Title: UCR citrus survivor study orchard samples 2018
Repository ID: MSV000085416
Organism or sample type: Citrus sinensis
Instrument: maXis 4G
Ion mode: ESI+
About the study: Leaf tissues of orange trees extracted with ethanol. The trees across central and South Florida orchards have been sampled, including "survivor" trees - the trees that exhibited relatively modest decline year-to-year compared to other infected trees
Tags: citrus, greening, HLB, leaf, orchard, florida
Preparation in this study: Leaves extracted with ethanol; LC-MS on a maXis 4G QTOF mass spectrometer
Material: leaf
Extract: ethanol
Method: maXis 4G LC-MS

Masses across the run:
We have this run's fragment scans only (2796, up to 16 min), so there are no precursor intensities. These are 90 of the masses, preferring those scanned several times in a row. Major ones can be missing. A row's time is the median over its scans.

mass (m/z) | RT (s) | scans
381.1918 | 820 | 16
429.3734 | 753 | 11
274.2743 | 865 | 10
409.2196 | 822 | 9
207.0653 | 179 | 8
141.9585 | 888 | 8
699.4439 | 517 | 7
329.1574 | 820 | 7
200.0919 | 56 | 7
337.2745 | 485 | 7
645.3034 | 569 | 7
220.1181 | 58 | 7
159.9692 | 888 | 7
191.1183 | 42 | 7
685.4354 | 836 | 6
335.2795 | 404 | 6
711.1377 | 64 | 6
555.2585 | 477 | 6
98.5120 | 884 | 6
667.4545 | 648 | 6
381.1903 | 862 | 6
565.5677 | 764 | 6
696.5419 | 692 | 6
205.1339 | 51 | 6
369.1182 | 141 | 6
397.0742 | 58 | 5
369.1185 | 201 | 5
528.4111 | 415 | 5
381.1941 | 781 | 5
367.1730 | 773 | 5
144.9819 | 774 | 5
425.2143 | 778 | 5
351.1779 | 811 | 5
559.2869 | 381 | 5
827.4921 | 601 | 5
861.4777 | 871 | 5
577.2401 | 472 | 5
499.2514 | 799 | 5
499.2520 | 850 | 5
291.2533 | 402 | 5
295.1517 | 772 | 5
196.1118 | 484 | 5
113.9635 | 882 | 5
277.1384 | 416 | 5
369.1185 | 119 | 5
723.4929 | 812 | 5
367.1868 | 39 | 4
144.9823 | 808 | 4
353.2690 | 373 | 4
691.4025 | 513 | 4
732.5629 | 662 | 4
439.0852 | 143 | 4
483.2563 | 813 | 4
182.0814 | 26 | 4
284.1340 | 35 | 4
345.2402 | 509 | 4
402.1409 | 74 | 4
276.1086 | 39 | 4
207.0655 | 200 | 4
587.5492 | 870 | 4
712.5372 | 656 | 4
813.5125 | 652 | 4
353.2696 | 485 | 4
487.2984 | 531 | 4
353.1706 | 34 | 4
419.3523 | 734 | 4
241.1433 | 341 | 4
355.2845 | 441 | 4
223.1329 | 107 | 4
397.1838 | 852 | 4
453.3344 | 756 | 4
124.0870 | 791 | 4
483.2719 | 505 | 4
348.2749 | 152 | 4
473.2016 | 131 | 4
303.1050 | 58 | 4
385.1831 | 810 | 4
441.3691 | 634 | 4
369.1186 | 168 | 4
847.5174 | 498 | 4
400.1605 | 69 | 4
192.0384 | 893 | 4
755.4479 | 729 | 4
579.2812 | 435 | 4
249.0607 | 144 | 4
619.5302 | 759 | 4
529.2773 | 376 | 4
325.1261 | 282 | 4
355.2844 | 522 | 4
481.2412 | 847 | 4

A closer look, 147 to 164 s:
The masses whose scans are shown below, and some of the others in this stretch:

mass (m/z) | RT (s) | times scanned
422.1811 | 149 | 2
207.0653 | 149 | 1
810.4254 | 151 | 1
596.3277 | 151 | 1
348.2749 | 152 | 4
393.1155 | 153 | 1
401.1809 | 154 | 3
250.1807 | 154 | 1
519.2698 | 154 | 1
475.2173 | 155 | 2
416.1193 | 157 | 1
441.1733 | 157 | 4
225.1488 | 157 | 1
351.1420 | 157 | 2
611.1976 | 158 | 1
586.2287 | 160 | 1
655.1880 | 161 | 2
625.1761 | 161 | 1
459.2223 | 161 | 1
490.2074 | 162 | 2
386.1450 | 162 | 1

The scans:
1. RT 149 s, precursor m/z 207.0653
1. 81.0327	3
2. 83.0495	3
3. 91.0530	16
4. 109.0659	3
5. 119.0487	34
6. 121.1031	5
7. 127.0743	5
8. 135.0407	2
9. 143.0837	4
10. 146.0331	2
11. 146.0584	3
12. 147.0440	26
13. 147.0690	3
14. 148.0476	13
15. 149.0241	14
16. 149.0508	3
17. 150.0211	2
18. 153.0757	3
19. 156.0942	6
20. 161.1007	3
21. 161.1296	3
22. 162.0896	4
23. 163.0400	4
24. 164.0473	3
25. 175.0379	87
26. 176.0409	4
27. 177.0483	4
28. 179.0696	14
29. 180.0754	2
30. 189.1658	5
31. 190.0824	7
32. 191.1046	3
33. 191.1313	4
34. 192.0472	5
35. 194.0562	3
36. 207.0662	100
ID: Ion formula C11H11O4+; adduct and structure open. A better scan would help confirm this. Confidence 0.98.
Annotated peaks: 119.0487 C8H7O+ (loss of C3H4O3) | 147.0440 C9H7O2+ (loss of C2H4O2) | 149.0241 C8H5O3+ (loss of C3H6O) | 175.0379 C10H7O3+ (loss of CH4O) | 179.0696 C10H11O3+ (loss of CO) | 207.0662 precursor

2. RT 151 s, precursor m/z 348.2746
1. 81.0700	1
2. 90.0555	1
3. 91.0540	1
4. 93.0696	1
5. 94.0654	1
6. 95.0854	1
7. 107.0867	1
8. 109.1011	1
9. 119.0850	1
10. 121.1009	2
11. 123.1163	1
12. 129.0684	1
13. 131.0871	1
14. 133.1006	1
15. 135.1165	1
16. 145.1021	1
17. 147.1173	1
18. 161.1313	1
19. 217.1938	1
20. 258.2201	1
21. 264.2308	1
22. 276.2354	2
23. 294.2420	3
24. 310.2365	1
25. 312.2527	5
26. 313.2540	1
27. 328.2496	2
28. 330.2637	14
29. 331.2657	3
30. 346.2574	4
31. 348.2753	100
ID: Ion formula C18H38NO5+; adduct and structure open. Confidence 1.00.
Annotated peaks: 81.0700 C6H9+ | 90.0555 C3H8NO2+ | 91.0540 C7H7+ | 93.0696 C7H9+ | 95.0854 C7H11+ | 109.1011 C8H13+ | 119.0850 C9H11+ | 121.1009 C9H13+ | 123.1163 C9H15+ | 133.1006 C10H13+ | 135.1165 C10H15+ | 145.1021 C11H13+ | 147.1173 C11H15+ | 294.2420 C18H32NO2+ (loss of 3 H2O) | 312.2527 C18H34NO3+ (loss of 2 H2O) | 330.2637 C18H36NO4+ (loss of H2O) | 348.2753 precursor

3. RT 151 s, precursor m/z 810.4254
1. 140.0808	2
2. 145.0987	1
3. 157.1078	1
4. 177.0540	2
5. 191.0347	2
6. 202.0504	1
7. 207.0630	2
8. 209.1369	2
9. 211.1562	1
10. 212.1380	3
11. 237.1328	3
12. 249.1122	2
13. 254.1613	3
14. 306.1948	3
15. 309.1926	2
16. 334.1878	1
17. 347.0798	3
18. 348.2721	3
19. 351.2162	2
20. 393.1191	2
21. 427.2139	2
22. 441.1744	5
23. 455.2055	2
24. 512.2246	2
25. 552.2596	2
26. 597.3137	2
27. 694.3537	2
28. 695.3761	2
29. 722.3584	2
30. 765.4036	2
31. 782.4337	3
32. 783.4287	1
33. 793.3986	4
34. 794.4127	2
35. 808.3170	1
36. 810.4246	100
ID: Mass differences fit NH3 to 793.3986, CH3NO to 765.4036. Small ions: 157.1078 C6H13N4O+.

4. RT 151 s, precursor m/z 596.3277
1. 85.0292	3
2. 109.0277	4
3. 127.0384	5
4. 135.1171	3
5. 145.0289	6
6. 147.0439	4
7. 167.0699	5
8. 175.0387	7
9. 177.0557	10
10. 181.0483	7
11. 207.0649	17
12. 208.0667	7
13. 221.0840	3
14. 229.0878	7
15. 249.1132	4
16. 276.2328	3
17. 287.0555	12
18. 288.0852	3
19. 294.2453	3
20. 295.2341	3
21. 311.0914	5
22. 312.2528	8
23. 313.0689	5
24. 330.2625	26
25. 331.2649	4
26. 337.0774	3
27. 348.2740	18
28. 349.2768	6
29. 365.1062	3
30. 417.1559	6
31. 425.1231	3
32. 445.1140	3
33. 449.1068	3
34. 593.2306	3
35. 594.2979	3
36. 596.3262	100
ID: Best ion formula, uncertain: C27H50NO13+. A better scan would help confirm this. Confidence 0.78.
Annotated peaks: 85.0292 C4H5O2+ | 109.0277 C6H5O2+ | 127.0384 C6H7O3+ | 135.1171 C10H15+ | 145.0289 C9H5O2+ | 147.0439 C9H7O2+ | 167.0699 C9H11O3+ | 175.0387 C10H7O3+ | 207.0649 C11H11O4+ | 221.0840 C15H11NO+• | 229.0878 C17H11N+• | 249.1132 C14H17O4+ | 276.2328 C18H30NO+ | 287.0555 C15H11O6+ | 288.0852 C15H14NO5+ | 311.0914 C18H15O5+ | 312.2528 C18H34NO3+ | 313.0689 C17H13O6+ | 330.2625 C18H36NO4+ | 337.0774 C12H17O11+ | 348.2740 C18H38NO5+ | 365.1062 C14H21O11+ | 596.3262 precursor

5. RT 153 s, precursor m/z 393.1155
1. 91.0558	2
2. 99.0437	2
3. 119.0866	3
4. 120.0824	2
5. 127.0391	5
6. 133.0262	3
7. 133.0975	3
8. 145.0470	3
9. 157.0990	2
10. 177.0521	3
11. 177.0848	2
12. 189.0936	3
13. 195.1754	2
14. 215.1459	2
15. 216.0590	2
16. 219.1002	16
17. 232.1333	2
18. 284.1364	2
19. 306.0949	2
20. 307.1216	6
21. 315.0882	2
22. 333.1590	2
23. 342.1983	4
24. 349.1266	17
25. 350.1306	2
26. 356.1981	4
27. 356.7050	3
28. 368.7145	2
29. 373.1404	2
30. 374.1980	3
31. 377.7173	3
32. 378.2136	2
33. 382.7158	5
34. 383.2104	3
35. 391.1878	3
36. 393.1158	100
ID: Mass differences fit CO2 to 349.1266. Small ions: 127.0391 C6H7O3+.

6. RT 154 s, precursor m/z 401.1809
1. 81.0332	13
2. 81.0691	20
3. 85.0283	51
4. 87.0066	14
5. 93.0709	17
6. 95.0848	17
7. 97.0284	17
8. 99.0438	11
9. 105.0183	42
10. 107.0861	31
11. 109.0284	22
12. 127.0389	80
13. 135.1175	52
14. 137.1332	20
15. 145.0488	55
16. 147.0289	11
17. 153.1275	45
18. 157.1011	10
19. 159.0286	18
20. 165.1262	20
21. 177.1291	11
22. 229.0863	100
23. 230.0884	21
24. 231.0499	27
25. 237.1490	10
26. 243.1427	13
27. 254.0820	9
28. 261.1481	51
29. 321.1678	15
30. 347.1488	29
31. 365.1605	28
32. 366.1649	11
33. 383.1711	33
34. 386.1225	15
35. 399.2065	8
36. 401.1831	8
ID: C19H29O9+; most likely C19H28O9 as [M+H]+. No structure assigned. Confidence 0.90. Likely class: Prenol lipids.
Annotated peaks: 81.0332 C5H5O+ | 81.0691 C6H9+ | 85.0283 C4H5O2+ | 95.0848 C7H11+ | 97.0284 C5H5O2+ | 99.0438 C5H7O2+ | 105.0183 C3H5O4+ | 107.0861 C8H11+ | 109.0284 C6H5O2+ | 127.0389 C6H7O3+ | 135.1175 C10H15+ | 137.1332 C10H17+ | 145.0488 C6H9O4+ | 147.0289 C5H7O5+ | 153.1275 C10H17O+ | 157.1011 C12H13+ | 159.0286 C6H7O5+ | 231.0499 C9H11O7+ (loss of C10H18O2) | 237.1490 C14H21O3+ (loss of C5H8O6) | 261.1481 C16H21O3+ (loss of C3H8O6) | 321.1678 C18H25O5+ (loss of CH4O4) | 347.1488 C19H23O6+ (loss of 3 H2O) | 365.1605 C19H25O7+ (loss of 2 H2O) | 383.1711 C19H27O8+ (loss of H2O) | 401.1831 precursor

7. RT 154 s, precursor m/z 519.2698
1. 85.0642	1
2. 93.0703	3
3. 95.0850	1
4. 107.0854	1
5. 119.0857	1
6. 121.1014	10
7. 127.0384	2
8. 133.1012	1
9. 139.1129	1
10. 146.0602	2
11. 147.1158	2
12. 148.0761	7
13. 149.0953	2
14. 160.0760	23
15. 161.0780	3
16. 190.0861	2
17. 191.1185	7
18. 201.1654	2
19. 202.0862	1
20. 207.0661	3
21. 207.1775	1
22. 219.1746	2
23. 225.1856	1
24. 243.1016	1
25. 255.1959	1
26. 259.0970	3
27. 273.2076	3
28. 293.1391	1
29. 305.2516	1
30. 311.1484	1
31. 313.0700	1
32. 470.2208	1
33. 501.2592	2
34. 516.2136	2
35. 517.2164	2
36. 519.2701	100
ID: C27H39N2O8+; most likely C27H38N2O8 as [M+H]+. No structure assigned. Confidence 0.73.
Annotated peaks: 85.0642 C5H9O+ | 93.0703 C7H9+ | 95.0850 C7H11+ | 107.0854 C8H11+ | 119.0857 C9H11+ | 121.1014 C9H13+ | 127.0384 C6H7O3+ | 133.1012 C10H13+ | 146.0602 C9H8NO+ | 148.0761 C9H10NO+ | 149.0953 C10H13O+ | 160.0760 C10H10NO+ | 190.0861 C11H12NO2+ | 191.1185 C11H15N2O+ | 202.0862 C12H12NO2+ | 207.0661 C11H11O4+ | 219.1746 C15H23O+ | 225.1856 C14H25O2+ | 243.1016 C15H15O3+ | 255.1959 C15H27O3+ | 259.0970 C15H15O4+ | 273.2076 C18H27NO+• | 293.1391 C16H21O5+ | 311.1484 C16H23O6+ | 501.2592 C27H37N2O7+ (loss of H2O) | 519.2701 precursor

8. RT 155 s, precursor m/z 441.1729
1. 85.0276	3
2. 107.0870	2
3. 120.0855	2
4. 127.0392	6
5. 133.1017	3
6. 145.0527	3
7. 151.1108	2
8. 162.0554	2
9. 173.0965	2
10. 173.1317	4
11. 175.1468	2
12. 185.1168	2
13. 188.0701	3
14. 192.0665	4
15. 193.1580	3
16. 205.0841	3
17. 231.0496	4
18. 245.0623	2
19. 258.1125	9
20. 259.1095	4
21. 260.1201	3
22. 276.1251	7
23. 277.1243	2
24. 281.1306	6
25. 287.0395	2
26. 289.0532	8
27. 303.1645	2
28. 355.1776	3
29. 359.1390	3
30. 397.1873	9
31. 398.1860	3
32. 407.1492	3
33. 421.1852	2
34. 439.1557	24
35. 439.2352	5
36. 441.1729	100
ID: Ion formula C19H30NaO10+; adduct and structure open. A better scan would help confirm this.

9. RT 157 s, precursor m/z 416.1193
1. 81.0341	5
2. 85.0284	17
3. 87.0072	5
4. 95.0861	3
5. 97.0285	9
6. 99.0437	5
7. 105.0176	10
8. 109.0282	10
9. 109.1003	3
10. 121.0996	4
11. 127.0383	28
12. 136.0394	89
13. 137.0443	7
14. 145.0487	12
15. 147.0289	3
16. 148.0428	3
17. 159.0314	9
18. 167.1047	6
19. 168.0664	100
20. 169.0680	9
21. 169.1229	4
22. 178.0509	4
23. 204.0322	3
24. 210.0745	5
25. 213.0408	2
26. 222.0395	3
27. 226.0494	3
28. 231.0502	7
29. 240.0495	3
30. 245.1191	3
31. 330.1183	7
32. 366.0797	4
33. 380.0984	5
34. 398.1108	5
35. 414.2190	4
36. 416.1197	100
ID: C17H22NO11+; most likely C17H21NO11 as [M+H]+. No structure assigned. Confidence 0.99.
Annotated peaks: 81.0341 C5H5O+ | 85.0284 C4H5O2+ | 87.0072 C3H3O3+ | 97.0285 C5H5O2+ | 99.0437 C5H7O2+ | 105.0176 C3H5O4+ | 109.0282 C6H5O2+ | 127.0383 C6H7O3+ | 136.0394 C7H6NO2+ | 145.0487 C6H9O4+ | 168.0664 C8H10NO3+ | 231.0502 C9H11O7+ (loss of C8H11NO4) | 330.1183 C14H20NO8+ (loss of C3H2O3) | 380.0984 C17H18NO9+ (loss of 2 H2O) | 416.1197 precursor

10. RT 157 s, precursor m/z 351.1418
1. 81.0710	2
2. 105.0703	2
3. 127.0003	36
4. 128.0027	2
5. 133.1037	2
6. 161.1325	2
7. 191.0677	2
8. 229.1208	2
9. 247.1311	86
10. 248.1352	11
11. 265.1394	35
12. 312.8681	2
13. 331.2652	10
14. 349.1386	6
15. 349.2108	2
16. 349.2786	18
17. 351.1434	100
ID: Best ion formula, uncertain: C16H24NaO7+. A better scan would help confirm this. Confidence 0.81.
Annotated peaks: 127.0003 C3H4NaO4+ | 247.1311 C13H20NaO3+ (loss of C3H4O4) | 351.1434 precursor

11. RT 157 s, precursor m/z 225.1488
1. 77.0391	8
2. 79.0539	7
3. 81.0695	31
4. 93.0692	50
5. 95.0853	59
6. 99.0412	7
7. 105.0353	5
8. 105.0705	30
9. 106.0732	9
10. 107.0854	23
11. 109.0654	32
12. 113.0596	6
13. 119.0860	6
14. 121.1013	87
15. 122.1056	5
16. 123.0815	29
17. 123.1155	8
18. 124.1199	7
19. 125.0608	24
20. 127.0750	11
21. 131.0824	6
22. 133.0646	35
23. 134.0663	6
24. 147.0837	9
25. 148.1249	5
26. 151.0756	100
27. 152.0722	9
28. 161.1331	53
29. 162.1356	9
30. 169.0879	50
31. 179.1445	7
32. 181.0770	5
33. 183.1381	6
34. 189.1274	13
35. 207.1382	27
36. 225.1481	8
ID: Ion formula C13H21O3+; adduct and structure open. Confidence 1.00.
Annotated peaks: 77.0391 C6H5+ (loss of C7H16O3) | 79.0539 C6H7+ (loss of C7H14O3) | 81.0695 C6H9+ (loss of C7H12O3) | 93.0692 C7H9+ (loss of C6H12O3) | 95.0853 C7H11+ (loss of C6H10O3) | 105.0705 C8H9+ (loss of C5H12O3) | 107.0854 C8H11+ (loss of C5H10O3) | 109.0654 C7H9O+ (loss of C6H12O2) | 113.0596 C6H9O2+ (loss of C7H12O) | 119.0860 C9H11+ (loss of C4H10O3) | 121.1013 C9H13+ (loss of C4H8O3) | 127.0750 C7H11O2+ (loss of C6H10O) | 151.0756 C9H11O2+ (loss of C4H10O) | 161.1331 C12H17+ (loss of CH2O2 + H2O) | 183.1381 C11H19O2+ (loss of C2H2O) | 189.1274 C13H17O+ (loss of 2 H2O) | 207.1382 C13H19O2+ (loss of H2O) | 225.1481 precursor

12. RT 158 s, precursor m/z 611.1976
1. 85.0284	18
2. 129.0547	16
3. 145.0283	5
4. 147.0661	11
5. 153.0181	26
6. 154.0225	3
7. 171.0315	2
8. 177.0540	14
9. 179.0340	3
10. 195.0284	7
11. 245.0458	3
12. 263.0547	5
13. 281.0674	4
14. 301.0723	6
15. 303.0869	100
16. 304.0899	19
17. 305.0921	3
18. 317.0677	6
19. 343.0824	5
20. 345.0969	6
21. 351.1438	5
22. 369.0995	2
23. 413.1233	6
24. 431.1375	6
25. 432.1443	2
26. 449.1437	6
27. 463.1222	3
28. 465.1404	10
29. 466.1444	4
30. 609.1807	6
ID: [M+H]+ of C28H34O15: Neohesperidin, COc1ccc(C2CC(=O)c3c(O)cc(OC4OC(CO)C(O)C(O)C4OC4OC(C)C(O)C(O)C4O)cc3O2)cc1O, or an isomer much like it. Confidence 0.97. Likely class: Flavonoids.
Annotated peaks: 85.0284 C4H5O2+ | 129.0547 C6H9O3+ | 145.0283 C9H5O2+ | 147.0661 C6H11O4+ | 153.0181 C7H5O4+ | 177.0540 C10H9O3+ | 195.0284 C9H7O5+ | 263.0547 C13H11O6+ | 303.0869 C16H15O6+ | 343.0824 C18H15O7+ | 345.0969 C18H17O7+ | 351.1438 C18H23O7+ | 413.1233 C22H21O8+ (loss of C6H14O7) | 431.1375 C15H27O14+ (loss of C13H8O) | 449.1437 C22H25O10+ (loss of C6H10O5) | 465.1404 C22H25O11+ (loss of C6H10O4)

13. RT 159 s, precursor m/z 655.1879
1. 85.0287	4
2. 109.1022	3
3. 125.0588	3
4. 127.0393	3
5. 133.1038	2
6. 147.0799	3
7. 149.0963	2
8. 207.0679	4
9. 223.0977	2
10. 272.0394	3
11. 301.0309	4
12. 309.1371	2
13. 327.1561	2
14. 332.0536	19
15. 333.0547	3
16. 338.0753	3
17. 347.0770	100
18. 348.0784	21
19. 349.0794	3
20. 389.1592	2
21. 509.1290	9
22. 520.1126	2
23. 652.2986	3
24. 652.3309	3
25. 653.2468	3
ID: Ion formula C29H35O17+; adduct and structure open. Confidence 1.00. Likely class: Flavonoids.
Annotated peaks: 85.0287 C4H5O2+ | 332.0536 C16H12O8+• | 347.0770 C17H15O8+ | 509.1290 C23H25O13+ (loss of C6H10O4)

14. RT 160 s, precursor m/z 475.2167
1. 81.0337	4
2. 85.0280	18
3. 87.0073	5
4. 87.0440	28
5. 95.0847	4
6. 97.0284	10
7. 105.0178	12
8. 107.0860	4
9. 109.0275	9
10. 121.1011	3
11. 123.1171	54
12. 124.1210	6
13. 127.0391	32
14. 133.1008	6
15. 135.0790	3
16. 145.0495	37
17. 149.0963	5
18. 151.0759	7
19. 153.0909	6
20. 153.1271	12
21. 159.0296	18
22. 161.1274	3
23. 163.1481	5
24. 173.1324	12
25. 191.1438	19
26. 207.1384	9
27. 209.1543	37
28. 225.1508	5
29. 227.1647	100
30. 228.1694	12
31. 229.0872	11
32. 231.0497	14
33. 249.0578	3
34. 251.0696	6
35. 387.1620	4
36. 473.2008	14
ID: C22H35O11+; most likely C22H34O11 as [M+H]+. No structure assigned. Confidence 0.87.
Annotated peaks: 85.0280 C4H5O2+ | 87.0073 C3H3O3+ | 87.0440 C4H7O2+ | 97.0284 C5H5O2+ | 105.0178 C3H5O4+ | 107.0860 C8H11+ | 109.0275 C6H5O2+ | 123.1171 C9H15+ | 127.0391 C6H7O3+ | 133.1008 C10H13+ | 145.0495 C6H9O4+ | 149.0963 C10H13O+ | 151.0759 C9H11O2+ | 153.0909 C9H13O2+ | 153.1271 C10H17O+ | 159.0296 C6H7O5+ | 163.1481 C12H19+ | 173.1324 C13H17+ | 191.1438 C13H19O+ | 207.1384 C13H19O2+ | 209.1543 C13H21O2+ | 227.1647 C13H23O3+ | 231.0497 C9H11O7+ | 251.0696 C16H11O3+

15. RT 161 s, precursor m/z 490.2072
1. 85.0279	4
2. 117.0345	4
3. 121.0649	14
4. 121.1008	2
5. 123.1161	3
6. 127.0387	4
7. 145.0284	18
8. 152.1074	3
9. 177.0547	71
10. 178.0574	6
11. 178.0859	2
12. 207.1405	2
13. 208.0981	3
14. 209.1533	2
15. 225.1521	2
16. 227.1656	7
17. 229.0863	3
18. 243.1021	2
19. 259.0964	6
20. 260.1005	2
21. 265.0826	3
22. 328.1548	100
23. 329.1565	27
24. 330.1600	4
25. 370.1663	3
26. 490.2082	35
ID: C25H32NO9+; most likely C25H31NO9 as [M+H]+. No structure assigned. Confidence 0.98.
Annotated peaks: 85.0279 C4H5O2+ | 121.0649 C8H9O+ | 145.0284 C9H5O2+ | 177.0547 C10H9O3+ | 259.0964 C15H15O4+ | 328.1548 C19H22NO4+ (loss of C6H10O5) | 490.2082 precursor

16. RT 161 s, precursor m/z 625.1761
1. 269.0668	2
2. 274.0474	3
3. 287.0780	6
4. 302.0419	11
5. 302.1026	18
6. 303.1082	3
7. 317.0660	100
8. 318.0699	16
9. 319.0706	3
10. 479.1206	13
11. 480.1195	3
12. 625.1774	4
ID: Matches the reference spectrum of isorhamnetin-3-O-rutinoside. Formula C28H32O16, ion [M+H]+, structure COc1cc(-c2oc3cc(O)cc(O)c3c(=O)c2OC2OC(COC3OC(C)C(O)C(O)C3O)C(O)C(O)C2O)ccc1O. Ambiguous: Isorhamnetin 3-O-neohesperidoside (COc1cc(-c2oc3cc(O)cc(O)c3c(=O)c2OC2OC(CO)C(O)C(O)C2OC2OC(C)C(O)C(O)C2O)ccc1O) fits too. Belongs to Phenylpropanoids and polyketides > Flavonoids.
Annotated peaks: 317.0660 C16H13O7+ | 479.1206 C22H23O12+ (loss of C6H10O4) | 625.1774 precursor

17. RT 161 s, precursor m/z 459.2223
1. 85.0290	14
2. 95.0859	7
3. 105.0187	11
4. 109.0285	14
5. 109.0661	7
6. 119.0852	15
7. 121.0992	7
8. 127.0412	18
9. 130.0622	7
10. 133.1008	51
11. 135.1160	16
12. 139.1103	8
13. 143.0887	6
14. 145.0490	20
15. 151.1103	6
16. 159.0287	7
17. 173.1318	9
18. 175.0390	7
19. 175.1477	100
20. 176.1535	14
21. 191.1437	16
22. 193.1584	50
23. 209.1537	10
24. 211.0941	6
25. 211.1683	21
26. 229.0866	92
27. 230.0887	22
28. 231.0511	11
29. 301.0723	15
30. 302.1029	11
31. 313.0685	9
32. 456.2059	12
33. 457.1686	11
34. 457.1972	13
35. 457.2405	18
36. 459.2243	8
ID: C22H35O10+; most likely C22H34O10 as [M+H]+. No structure assigned. Confidence 0.91.
Annotated peaks: 85.0290 C4H5O2+ | 95.0859 C7H11+ | 105.0187 C3H5O4+ | 109.0285 C6H5O2+ | 119.0852 C9H11+ | 133.1008 C10H13+ | 135.1160 C10H15+ | 145.0490 C6H9O4+ | 159.0287 C6H7O5+ | 173.1318 C13H17+ | 175.0390 C10H7O3+ | 175.1477 C13H19+ | 191.1437 C13H19O+ | 193.1584 C13H21O+ | 209.1537 C13H21O2+ | 211.1683 C13H23O2+ | 229.0866 C14H13O3+ | 231.0511 C9H11O7+ | 459.2243 precursor

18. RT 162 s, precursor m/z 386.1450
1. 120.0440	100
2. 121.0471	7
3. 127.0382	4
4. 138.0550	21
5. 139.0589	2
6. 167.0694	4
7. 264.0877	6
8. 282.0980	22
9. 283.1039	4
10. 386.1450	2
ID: Ion formula C17H24NO9+; adduct and structure open. Confidence 0.99. Likely class: Benzene and substituted derivatives.
Annotated peaks: 120.0440 C7H6NO+ | 138.0550 C7H8NO2+ | 264.0877 C13H14NO5+ (loss of C4H10O4) | 282.0980 C13H16NO6+ (loss of C4H8O3) | 386.1450 precursor

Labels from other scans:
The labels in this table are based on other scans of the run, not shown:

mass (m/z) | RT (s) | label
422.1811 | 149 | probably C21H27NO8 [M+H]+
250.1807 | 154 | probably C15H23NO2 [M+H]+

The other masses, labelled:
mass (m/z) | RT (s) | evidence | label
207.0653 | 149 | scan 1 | probably C11H11O4+
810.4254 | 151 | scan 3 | not assigned
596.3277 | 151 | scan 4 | tentatively C27H50NO13+
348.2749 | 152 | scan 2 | C18H38NO5+
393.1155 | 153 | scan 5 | not assigned
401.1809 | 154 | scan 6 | probably C19H28O9 [M+H]+
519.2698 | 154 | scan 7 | probably C27H38N2O8 [M+H]+
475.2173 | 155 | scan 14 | probably C22H34O11 [M+H]+
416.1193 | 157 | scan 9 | probably C17H21NO11 [M+H]+
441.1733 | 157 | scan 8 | probably C19H30NaO10+
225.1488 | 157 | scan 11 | C13H21O3+
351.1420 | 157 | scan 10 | tentatively C16H24NaO7+
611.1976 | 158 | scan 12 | Neohesperidin or an isomer, C28H34O15 [M+H]+
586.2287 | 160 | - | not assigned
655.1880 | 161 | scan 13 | C29H35O17+
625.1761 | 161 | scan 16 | putatively isorhamnetin-3-O-rutinoside or an isomer, C28H32O16 [M+H]+
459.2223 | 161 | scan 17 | probably C22H34O10 [M+H]+
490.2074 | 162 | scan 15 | probably C25H31NO9 [M+H]+
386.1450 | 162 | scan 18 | C17H24NO9+